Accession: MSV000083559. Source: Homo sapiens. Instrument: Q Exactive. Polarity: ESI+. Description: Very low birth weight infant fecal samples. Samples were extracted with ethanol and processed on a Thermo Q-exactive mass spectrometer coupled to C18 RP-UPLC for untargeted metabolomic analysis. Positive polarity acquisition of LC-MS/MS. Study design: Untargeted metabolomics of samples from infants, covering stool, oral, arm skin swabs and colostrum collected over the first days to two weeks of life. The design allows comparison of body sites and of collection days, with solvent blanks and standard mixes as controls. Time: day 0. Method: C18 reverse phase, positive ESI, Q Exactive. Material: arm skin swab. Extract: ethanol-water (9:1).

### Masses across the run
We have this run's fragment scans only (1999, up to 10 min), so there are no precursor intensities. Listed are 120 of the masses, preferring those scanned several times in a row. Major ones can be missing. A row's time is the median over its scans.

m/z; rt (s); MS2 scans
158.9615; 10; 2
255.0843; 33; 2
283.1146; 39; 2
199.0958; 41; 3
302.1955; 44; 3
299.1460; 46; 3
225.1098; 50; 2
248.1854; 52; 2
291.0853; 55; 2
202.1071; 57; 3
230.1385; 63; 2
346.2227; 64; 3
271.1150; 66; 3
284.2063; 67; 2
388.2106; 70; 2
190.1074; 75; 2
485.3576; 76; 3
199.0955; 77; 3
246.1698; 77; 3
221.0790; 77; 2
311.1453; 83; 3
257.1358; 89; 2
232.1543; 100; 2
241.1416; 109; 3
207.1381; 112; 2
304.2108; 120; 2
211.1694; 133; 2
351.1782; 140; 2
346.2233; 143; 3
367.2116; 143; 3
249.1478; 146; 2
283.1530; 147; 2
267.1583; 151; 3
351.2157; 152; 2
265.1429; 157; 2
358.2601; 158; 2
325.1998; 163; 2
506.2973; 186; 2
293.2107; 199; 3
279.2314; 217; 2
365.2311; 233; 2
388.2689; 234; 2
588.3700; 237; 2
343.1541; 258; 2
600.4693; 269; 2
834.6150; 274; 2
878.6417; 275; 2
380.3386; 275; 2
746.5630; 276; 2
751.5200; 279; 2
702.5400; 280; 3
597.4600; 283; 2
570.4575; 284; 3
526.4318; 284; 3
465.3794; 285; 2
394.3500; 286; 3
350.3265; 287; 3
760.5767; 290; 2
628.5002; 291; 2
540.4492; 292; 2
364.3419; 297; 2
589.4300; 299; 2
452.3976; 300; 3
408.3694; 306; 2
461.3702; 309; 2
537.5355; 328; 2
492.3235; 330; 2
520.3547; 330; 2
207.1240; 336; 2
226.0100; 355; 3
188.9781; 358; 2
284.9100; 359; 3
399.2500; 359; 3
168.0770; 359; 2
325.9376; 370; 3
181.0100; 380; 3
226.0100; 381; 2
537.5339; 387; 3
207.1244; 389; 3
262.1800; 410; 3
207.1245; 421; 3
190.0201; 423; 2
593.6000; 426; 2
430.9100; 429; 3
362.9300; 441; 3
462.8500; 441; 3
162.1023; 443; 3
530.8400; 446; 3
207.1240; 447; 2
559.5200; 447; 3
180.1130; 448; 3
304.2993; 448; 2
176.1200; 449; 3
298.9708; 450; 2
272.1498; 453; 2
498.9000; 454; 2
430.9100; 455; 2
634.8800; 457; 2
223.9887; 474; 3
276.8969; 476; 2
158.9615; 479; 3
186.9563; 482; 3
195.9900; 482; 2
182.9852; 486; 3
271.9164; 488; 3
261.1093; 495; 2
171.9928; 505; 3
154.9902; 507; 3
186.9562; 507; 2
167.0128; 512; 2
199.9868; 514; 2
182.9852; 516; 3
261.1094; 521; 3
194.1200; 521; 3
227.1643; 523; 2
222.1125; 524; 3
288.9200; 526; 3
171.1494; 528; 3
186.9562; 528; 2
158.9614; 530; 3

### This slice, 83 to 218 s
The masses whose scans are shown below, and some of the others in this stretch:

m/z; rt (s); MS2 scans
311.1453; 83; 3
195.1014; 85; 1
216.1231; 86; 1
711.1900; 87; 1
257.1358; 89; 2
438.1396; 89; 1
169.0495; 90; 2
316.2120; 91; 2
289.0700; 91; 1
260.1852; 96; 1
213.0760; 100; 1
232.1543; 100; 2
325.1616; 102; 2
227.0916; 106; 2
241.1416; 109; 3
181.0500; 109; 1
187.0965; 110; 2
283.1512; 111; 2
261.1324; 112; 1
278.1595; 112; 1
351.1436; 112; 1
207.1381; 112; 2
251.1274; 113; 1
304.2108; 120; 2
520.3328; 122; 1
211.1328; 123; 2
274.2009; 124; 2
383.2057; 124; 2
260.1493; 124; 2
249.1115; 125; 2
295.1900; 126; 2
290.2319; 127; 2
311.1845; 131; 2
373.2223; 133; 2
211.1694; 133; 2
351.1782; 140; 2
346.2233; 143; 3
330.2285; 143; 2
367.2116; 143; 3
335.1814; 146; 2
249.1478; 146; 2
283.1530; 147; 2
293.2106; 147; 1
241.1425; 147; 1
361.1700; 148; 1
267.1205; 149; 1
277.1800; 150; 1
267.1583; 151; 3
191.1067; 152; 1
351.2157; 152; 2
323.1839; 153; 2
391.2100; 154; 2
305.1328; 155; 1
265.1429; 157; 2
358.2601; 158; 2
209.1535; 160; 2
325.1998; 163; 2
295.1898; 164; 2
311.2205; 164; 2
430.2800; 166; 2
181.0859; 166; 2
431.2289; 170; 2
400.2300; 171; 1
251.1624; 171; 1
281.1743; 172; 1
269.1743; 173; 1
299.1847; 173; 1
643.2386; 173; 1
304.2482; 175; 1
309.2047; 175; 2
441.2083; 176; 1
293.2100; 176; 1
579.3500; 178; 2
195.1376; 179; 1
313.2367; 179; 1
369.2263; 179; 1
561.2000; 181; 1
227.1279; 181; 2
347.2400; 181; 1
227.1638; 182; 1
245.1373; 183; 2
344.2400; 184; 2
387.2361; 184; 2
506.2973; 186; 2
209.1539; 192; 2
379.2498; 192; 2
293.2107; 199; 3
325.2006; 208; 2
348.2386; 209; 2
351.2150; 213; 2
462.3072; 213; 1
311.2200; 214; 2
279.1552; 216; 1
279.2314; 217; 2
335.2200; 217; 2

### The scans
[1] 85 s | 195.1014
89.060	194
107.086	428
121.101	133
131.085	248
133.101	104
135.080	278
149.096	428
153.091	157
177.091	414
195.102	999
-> Composition C11H15O3+; not identified further. (p = 1.00).
Annotated peaks: 107.086 = C8H11+ (C3H4O3 lost); 121.101 = C9H13+ (C2H2O3 lost); 131.085 = C10H11+ (CH2O2 + H2O lost); 133.101 = C10H13+ (CH2O3 lost); 135.080 = C9H11O+ (C2H4O2 lost); 149.096 = C10H13O+ (CH2O2 lost); 153.091 = C9H13O2+ (C2H2O lost); 177.091 = C11H13O2+ (H2O lost); 195.102 = C11H15O3+ precursor

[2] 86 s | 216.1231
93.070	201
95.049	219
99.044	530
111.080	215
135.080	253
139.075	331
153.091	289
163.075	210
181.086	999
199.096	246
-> Composition C10H18NO4+; not identified further. (p = 1.00).
Annotated peaks: 93.070 = C7H9+; 95.049 = C6H7O+; 99.044 = C5H7O2+; 111.080 = C7H11O+; 135.080 = C9H11O+; 139.075 = C8H11O2+ (C2H7NO2 lost); 153.091 = C9H13O2+ (CH5NO2 lost); 163.075 = C10H11O2+ (2 H2O + NH3 lost); 181.086 = C10H13O3+ (H2O + NH3 lost); 199.096 = C10H15O4+ (NH3 lost)

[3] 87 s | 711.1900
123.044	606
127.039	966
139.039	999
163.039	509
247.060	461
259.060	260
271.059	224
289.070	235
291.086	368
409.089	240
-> Ion C35H35O16+, likely [M+H]+ of C35H34O16; structure open. (p = 0.97).
Annotated peaks: 123.044 = C7H7O2+; 127.039 = C6H7O3+; 139.039 = C7H7O3+; 163.039 = C9H7O3+; 247.060 = C13H11O5+; 259.060 = C14H11O5+; 271.059 = C15H11O5+; 289.070 = C15H13O6+; 291.086 = C15H15O6+
Possible structures for C35H34O16 [M+H]+ (probability): 0.16 Oc1cc(O)c2c(c1)OC(c1ccc(O)c(O)c1)C(OC1OCC(O)C(O)C1O)C2c1c(O)cc(O)c2c1OC(c1ccc(O)c(O)c1)C(O)C2 (in silico); 0.06 Oc1cc(O)c2c(c1)OC(c1ccc(O)c(O)c1)C(O)C2c1c(OC2OCC(O)C(O)C2O)cc(O)c2c1OC(c1ccc(O)c(O)c1)C(O)C2; 0.78 not listed

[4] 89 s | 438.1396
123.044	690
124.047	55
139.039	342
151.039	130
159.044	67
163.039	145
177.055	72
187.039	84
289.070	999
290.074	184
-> Ion C20H24NO10+, likely [M+NH4]+ of C20H20O10; structure open. (p = 0.99).
Annotated peaks: 123.044 = C7H7O2+; 139.039 = C7H7O3+; 151.039 = C8H7O3+; 159.044 = C10H7O2+; 163.039 = C9H7O3+; 177.055 = C10H9O3+; 187.039 = C11H7O3+; 289.070 = C15H13O6+

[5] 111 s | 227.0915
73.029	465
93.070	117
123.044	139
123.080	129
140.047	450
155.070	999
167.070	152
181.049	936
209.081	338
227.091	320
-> Composition C11H15O5+; not identified further. (p = 1.00).
Annotated peaks: 73.029 = C3H5O2+; 93.070 = C7H9+; 123.044 = C7H7O2+; 140.047 = C7H8O3+•; 155.070 = C8H11O3+ (C3H4O2 lost); 167.070 = C9H11O3+ (C2H4O2 lost); 181.049 = C9H9O4+ (C2H6O lost); 209.081 = C11H13O4+ (H2O lost); 227.091 = C11H15O5+ precursor

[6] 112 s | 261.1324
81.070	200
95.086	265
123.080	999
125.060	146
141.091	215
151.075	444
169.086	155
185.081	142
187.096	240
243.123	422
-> Composition C12H21O6+; not identified further. (p = 0.99).
Annotated peaks: 81.070 = C6H9+; 95.086 = C7H11+; 125.060 = C7H9O2+; 141.091 = C8H13O2+; 151.075 = C9H11O2+; 169.086 = C9H13O3+ (C3H8O3 lost); 185.081 = C9H13O4+ (C3H8O2 lost); 187.096 = C9H15O4+ (C3H6O2 lost); 243.123 = C12H19O5+ (H2O lost)

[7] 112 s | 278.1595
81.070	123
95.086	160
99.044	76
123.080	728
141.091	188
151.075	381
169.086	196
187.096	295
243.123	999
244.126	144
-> Ion C12H24NO6+, likely [M+NH4]+ of C12H20O6; structure open. (p = 0.96).
Annotated peaks: 81.070 = C6H9+; 95.086 = C7H11+; 99.044 = C5H7O2+; 141.091 = C8H13O2+; 151.075 = C9H11O2+; 169.086 = C9H13O3+; 187.096 = C9H15O4+ (C3H9NO2 lost); 243.123 = C12H19O5+ (H2O + NH3 lost)

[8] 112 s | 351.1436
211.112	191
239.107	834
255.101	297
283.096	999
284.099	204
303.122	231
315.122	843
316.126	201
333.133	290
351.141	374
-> Best formula C18H22O7 as [M+H]+; not identified further.
Annotated peaks: 211.112 = C15H15O+; 239.107 = C16H15O2+; 255.101 = C16H15O3+; 283.096 = C17H15O4+; 303.122 = C17H19O5+ (CH4O2 lost); 315.122 = C18H19O5+ (2 H2O lost); 333.133 = C18H21O6+ (H2O lost); 351.141 = C18H23O7+ precursor

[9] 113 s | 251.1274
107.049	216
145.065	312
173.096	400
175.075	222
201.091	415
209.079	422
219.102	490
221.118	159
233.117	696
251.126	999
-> Composition C14H19O4+; not identified further. (p = 0.99).
Annotated peaks: 107.049 = C7H7O+; 145.065 = C10H9O+; 173.096 = C12H13O+ (C2H6O3 lost); 175.075 = C11H11O2+ (C3H8O2 lost); 201.091 = C13H13O2+; 219.102 = C13H15O3+ (CH4O lost); 221.118 = C13H17O3+ (CH2O lost); 233.117 = C14H17O3+ (H2O lost); 251.126 = C14H19O4+ precursor

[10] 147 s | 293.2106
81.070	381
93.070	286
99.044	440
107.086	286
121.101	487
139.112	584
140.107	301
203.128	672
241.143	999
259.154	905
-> Composition C18H29O3+; not identified further. (p = 1.00).
Annotated peaks: 81.070 = C6H9+; 93.070 = C7H9+; 99.044 = C5H7O2+; 107.086 = C8H11+; 121.101 = C9H13+; 139.112 = C9H15O+

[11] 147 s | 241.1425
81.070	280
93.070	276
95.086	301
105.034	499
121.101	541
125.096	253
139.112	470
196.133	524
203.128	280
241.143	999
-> Composition C13H21O4+; not identified further. A better scan would help confirm this. (p = 0.97).
Annotated peaks: 81.070 = C6H9+; 93.070 = C7H9+; 95.086 = C7H11+; 105.034 = C7H5O+; 121.101 = C9H13+; 139.112 = C9H15O+; 203.128 = C10H19O4+ (C3H2 lost); 241.143 = C13H21O4+ precursor
Possible structures for C13H20O4 [M+H]+ (probability): 0.09 tridecane-2,5,8,11-tetrone, CCC(=O)CCC(=O)CCC(=O)CCC(C)=O; 0.05 tridecane-2,5,8,12-tetrone, CC(=O)CCCC(=O)CCC(=O)CCC(C)=O; 0.05 tridecane-2,5,9,12-tetrone, CC(=O)CCC(=O)CCCC(=O)CCC(C)=O; 0.81 not listed

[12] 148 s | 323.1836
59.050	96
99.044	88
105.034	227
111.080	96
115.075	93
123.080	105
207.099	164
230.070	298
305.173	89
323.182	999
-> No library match. Formula: undetermined. Mass differences fit H2O to 305.173. Small ions: 59.050 C3H7O+.

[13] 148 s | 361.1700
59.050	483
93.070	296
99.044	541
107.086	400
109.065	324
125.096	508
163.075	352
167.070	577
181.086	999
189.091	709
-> The ion at 181.086 would be the monomer if this is a proton-bound dimer. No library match. Formula candidates: C13H29O11+, score 0.35. Small ions: 109.065 C7H9O+, 107.086 C8H11+, 93.070 C7H9+, 59.050 C3H7O+.

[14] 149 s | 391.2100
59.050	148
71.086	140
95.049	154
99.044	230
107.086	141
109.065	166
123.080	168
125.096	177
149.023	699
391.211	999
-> Ion C22H31O6+, likely [M+H]+ of C22H30O6; structure open. A better scan would help confirm this. (p = 0.70).
Annotated peaks: 59.050 = C3H7O+; 71.086 = C5H11+; 95.049 = C6H7O+; 99.044 = C5H7O2+; 107.086 = C8H11+; 109.065 = C7H9O+; 149.023 = C8H5O3+; 391.211 = C22H31O6+ precursor

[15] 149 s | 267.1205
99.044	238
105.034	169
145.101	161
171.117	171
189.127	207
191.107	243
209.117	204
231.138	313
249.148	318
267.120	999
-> Ion C12H20NaO5+, likely [M+Na]+ of C12H20O5; structure open. (p = 0.86).
Annotated peaks: 99.044 = C5H7O2+; 105.034 = C7H5O+; 145.101 = C11H13+; 191.107 = C12H15O2+; 209.117 = C12H17O3+; 267.120 = C12H20NaO5+ precursor

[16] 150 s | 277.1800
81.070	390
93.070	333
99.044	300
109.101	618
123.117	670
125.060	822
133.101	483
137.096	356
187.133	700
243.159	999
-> Composition C17H25O3+; not identified further. (p = 1.00).
Annotated peaks: 81.070 = C6H9+; 93.070 = C7H9+; 99.044 = C5H7O2+; 109.101 = C8H13+; 123.117 = C9H15+; 125.060 = C7H9O2+; 133.101 = C10H13+; 137.096 = C9H13O+; 187.133 = C10H19O3+ (C7H6 lost)

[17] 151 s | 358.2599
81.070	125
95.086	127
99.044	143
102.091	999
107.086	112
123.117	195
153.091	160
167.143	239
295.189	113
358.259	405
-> Best ion formula, uncertain: C19H36NO5+. (p = 0.56).
Annotated peaks: 81.070 = C6H9+; 95.086 = C7H11+; 99.044 = C5H7O2+; 102.091 = C5H12NO+; 107.086 = C8H11+; 123.117 = C9H15+; 153.091 = C9H13O2+; 167.143 = C11H19O+; 295.189 = C17H27O4+; 358.259 = C19H36NO5+ precursor

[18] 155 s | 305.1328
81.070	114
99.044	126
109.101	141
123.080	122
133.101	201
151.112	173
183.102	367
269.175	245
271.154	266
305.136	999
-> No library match. Formula: undetermined. Small ions: 133.101 C10H13+, 109.101 C8H13+, 81.070 C6H9+.

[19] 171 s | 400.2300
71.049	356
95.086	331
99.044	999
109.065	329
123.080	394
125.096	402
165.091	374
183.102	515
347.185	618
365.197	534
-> Ion C20H34NO7+, likely [M+NH4]+ of C20H30O7; structure open. (p = 0.93).
Annotated peaks: 71.049 = C4H7O+; 95.086 = C7H11+; 99.044 = C5H7O2+; 109.065 = C7H9O+; 165.091 = C10H13O2+; 183.102 = C10H15O3+; 347.185 = C20H27O5+ (2 H2O + NH3 lost); 365.197 = C20H29O6+ (H2O + NH3 lost)

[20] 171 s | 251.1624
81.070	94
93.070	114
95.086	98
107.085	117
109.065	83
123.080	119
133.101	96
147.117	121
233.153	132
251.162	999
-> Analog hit: Dihydroartemisinin | CC1CCC2C(C)C(O)OC3OC4(C)CCC1C32OO4 | [M+H-2H2O]+ | delta +2.0157 | +H2. That gives C15H23O3+. Likely change: two more hydrogens (a reduced form). The link is tentative.
Annotated peaks: 81.070 = C6H9+; 93.070 = C7H9+; 95.086 = C7H11+; 107.085 = C8H11+; 109.065 = C7H9O+; 133.101 = C10H13+; 147.117 = C11H15+; 233.153 = C15H21O2+ (H2O lost); 251.162 = C15H23O3+ precursor

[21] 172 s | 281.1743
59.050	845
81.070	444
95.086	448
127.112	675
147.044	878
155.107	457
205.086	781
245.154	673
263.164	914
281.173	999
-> Composition C16H25O4+; not identified further. (p = 0.93).
Annotated peaks: 59.050 = C3H7O+; 81.070 = C6H9+; 95.086 = C7H11+; 127.112 = C8H15O+; 147.044 = C9H7O2+; 155.107 = C9H15O2+; 245.154 = C16H21O2+ (2 H2O lost); 263.164 = C16H23O3+ (H2O lost); 281.173 = C16H25O4+ precursor

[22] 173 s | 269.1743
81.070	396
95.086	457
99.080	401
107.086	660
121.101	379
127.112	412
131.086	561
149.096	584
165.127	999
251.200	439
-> Composition C15H25O4+; not identified further. (p = 1.00).
Annotated peaks: 81.070 = C6H9+; 95.086 = C7H11+; 99.080 = C6H11O+; 107.086 = C8H11+; 121.101 = C9H13+; 127.112 = C8H15O+; 131.086 = C10H11+; 149.096 = C10H13O+; 165.127 = C11H17O+

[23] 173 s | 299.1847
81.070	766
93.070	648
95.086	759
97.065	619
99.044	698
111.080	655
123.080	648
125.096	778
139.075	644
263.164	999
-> Composition C16H27O5+; not identified further. (p = 0.94).
Annotated peaks: 81.070 = C6H9+; 93.070 = C7H9+; 95.086 = C7H11+; 97.065 = C6H9O+; 99.044 = C5H7O2+; 111.080 = C7H11O+; 139.075 = C8H11O2+; 263.164 = C16H23O3+ (2 H2O lost)

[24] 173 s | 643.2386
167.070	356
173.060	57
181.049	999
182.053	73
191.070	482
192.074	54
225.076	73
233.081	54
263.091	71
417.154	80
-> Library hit: HDPP-syringaresinol; C33H38O13; [M+H]+; COc1cc(C(=O)C(CO)Oc2c(OC)cc(C3OCC4C(c5cc(OC)c(O)c(OC)c5)OCC34)cc2OC)cc(OC)c1O.
Annotated peaks: 167.070 = C9H11O3+; 173.060 = C11H9O2+; 181.049 = C9H9O4+; 191.070 = C11H11O3+; 225.076 = C11H13O5+; 233.081 = C13H13O4+; 263.091 = C14H15O5+; 417.154 = C22H25O8+

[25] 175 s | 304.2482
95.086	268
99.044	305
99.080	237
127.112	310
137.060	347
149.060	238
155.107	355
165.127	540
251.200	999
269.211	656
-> Ion C16H34NO4+, likely [M+NH4]+ of C16H30O4; structure open. (p = 0.86).
Annotated peaks: 95.086 = C7H11+; 99.044 = C5H7O2+; 99.080 = C6H11O+; 127.112 = C8H15O+; 137.060 = C8H9O2+; 155.107 = C9H15O2+; 165.127 = C11H17O+; 251.200 = C16H27O2+ (2 H2O + NH3 lost); 269.211 = C16H29O3+ (H2O + NH3 lost)

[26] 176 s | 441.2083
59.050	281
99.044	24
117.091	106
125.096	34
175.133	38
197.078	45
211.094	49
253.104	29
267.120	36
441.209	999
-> Ion C20H34NaO9+, likely [M+Na]+ of C20H34O9; structure open. (p = 0.97).
Annotated peaks: 59.050 = C3H7O+; 99.044 = C5H7O2+; 117.091 = C6H13O2+; 175.133 = C9H19O3+; 197.078 = C8H14NaO4+; 211.094 = C9H16NaO4+; 253.104 = C11H18NaO5+; 267.120 = C12H20NaO5+; 441.209 = C20H34NaO9+ precursor

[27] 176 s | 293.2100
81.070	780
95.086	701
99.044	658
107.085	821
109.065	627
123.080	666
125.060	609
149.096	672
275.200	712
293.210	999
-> Composition C18H29O3+; not identified further. (p = 1.00).
Annotated peaks: 81.070 = C6H9+; 95.086 = C7H11+; 99.044 = C5H7O2+; 107.085 = C8H11+; 109.065 = C7H9O+; 125.060 = C7H9O2+; 149.096 = C10H13O+; 275.200 = C18H27O2+ (H2O lost); 293.210 = C18H29O3+ precursor

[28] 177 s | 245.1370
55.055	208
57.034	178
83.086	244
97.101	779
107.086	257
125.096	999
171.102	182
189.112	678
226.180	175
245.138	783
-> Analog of Diethyl 2-methyl-3-oxosuccinate (CCOC(=O)C(=O)C(C)C(=O)OCC); mass difference +42.0470, +C3H6. Ion C12H21O5+, neutral C12H20O5. The scaffold is a hypothesis.
Annotated peaks: 55.055 = C4H7+; 57.034 = C3H5O+; 83.086 = C6H11+; 97.101 = C7H13+; 107.086 = C8H11+; 171.102 = C9H15O3+ (C3H6O2 lost); 189.112 = C9H17O4+ (C3H4O lost); 245.138 = C12H21O5+ precursor

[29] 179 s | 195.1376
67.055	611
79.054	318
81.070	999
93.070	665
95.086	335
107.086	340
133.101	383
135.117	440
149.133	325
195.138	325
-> Composition C12H19O2+; not identified further. (p = 1.00).
Annotated peaks: 67.055 = C5H7+; 79.054 = C6H7+; 81.070 = C6H9+; 93.070 = C7H9+; 95.086 = C7H11+; 107.086 = C8H11+ (C4H8O2 lost); 133.101 = C10H13+ (C2H6O2 lost); 135.117 = C10H15+ (C2H4O2 lost); 149.133 = C11H17+ (CH2O2 lost); 195.138 = C12H19O2+ precursor

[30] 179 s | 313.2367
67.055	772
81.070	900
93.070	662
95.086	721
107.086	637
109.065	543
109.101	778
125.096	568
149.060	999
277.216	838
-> Level 3: related to FA 18:3;O, with +H2O (+18.0106 Da). Ion formula C18H33O4+. The link is tentative.
Annotated peaks: 67.055 = C5H7+; 81.070 = C6H9+; 93.070 = C7H9+; 95.086 = C7H11+; 107.086 = C8H11+; 109.065 = C7H9O+; 109.101 = C8H13+; 277.216 = C18H29O2+ (2 H2O lost)

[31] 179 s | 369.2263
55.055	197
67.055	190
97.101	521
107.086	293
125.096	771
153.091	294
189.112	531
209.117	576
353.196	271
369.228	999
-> Composition C20H33O6+; not identified further. (p = 1.00).
Annotated peaks: 55.055 = C4H7+; 67.055 = C5H7+; 97.101 = C7H13+; 107.086 = C8H11+; 153.091 = C9H13O2+; 189.112 = C9H17O4+; 209.117 = C12H17O3+; 353.196 = C19H29O6+ (CH4 lost); 369.228 = C20H33O6+ precursor

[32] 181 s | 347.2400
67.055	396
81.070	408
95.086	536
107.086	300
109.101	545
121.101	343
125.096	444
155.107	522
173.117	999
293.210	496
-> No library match. Formula: undetermined. Small ions: 121.101 C9H13+, 109.101 C8H13+, 107.086 C8H11+, 95.086 C7H11+, 81.070 C6H9+, 67.055 C5H7+.

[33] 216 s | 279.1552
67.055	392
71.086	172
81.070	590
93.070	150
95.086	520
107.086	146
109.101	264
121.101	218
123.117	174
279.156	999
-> Best ion formula, uncertain: C14H24NaO4+. (p = 0.59).
Annotated peaks: 67.055 = C5H7+; 71.086 = C5H11+; 81.070 = C6H9+; 93.070 = C7H9+; 95.086 = C7H11+; 107.086 = C8H11+; 109.101 = C8H13+; 121.101 = C9H13+; 123.117 = C9H15+; 279.156 = C14H24NaO4+ precursor

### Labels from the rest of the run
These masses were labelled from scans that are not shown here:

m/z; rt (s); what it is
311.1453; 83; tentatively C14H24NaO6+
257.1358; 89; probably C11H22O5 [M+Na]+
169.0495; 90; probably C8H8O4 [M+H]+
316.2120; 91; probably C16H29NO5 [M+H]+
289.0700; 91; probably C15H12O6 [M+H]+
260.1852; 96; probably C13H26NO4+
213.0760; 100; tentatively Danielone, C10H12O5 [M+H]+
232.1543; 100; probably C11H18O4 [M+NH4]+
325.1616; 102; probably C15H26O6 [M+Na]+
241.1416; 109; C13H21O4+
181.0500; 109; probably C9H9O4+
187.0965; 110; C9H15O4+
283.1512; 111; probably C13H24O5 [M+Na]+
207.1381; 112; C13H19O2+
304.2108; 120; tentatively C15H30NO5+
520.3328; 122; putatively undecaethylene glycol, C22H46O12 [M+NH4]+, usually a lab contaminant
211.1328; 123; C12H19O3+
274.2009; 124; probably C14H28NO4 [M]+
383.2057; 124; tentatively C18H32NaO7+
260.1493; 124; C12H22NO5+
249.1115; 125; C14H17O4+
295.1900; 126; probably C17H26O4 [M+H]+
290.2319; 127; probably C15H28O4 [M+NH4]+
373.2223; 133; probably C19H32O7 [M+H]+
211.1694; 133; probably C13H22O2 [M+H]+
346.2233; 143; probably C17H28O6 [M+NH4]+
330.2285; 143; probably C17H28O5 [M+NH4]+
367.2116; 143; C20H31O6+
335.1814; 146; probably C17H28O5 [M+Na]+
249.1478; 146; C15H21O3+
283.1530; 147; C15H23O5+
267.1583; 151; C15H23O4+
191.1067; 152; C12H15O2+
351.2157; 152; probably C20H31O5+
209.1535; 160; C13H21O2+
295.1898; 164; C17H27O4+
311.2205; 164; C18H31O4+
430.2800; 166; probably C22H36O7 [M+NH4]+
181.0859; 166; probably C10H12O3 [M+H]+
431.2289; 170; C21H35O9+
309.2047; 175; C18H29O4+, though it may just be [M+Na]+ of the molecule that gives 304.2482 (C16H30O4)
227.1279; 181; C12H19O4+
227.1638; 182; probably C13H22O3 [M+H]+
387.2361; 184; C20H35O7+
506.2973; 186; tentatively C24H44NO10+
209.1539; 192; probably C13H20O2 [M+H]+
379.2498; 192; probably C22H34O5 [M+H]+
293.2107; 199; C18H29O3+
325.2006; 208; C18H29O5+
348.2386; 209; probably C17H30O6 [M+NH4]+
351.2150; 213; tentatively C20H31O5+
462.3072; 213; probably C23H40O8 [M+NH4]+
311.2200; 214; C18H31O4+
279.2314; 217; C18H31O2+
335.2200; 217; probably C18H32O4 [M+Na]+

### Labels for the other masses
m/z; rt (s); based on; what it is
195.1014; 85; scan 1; C11H15O3+
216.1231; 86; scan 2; C10H18NO4+
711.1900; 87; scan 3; probably C35H34O16 [M+H]+
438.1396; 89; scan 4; probably C20H20O10 [M+NH4]+
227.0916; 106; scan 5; C11H15O5+
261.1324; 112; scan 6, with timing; probably [M+H]+ of the molecule that gives 278.1595 (C12H20O6)
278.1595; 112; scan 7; probably C12H20O6 [M+NH4]+
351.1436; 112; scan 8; probably C18H22O7 [M+H]+
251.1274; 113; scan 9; C14H19O4+
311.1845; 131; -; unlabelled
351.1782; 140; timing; probably [M+Na]+ of the molecule that gives 346.2233 (C17H28O6)
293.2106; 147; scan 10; C18H29O3+
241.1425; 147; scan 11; probably C13H21O4+
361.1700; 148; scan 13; unlabelled
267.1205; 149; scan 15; probably C12H20O5 [M+Na]+
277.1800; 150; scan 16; C17H25O3+
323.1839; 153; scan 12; unlabelled
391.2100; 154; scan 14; probably C22H30O6 [M+H]+
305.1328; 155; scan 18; unlabelled
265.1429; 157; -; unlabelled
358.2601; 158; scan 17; tentatively C19H36NO5+
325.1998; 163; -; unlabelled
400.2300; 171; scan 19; probably C20H30O7 [M+NH4]+
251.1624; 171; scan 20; C15H23O3+
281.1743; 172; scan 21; C16H25O4+
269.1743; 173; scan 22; C15H25O4+
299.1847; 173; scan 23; C16H27O5+
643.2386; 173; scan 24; putatively HDPP-syringaresinol, C33H38O13 [M+H]+
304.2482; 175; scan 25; probably C16H30O4 [M+NH4]+
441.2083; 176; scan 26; probably C20H34O9 [M+Na]+
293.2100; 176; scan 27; C18H29O3+
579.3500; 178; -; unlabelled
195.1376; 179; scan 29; C12H19O2+
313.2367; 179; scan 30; C18H33O4+
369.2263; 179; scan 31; C20H33O6+
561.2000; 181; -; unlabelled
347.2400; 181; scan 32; unlabelled
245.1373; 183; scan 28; C12H21O5+
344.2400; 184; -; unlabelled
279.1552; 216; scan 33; tentatively C14H24NaO4+

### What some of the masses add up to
- At 112 s, 2 masses probably come from one molecule, C12H20O6: 278.1595 [M+NH4]+ and 261.1324 [M+H]+.
- At 143 s, 2 masses probably come from one molecule, C17H28O6: 346.2233 [M+NH4]+ and 351.1782 [M+Na]+.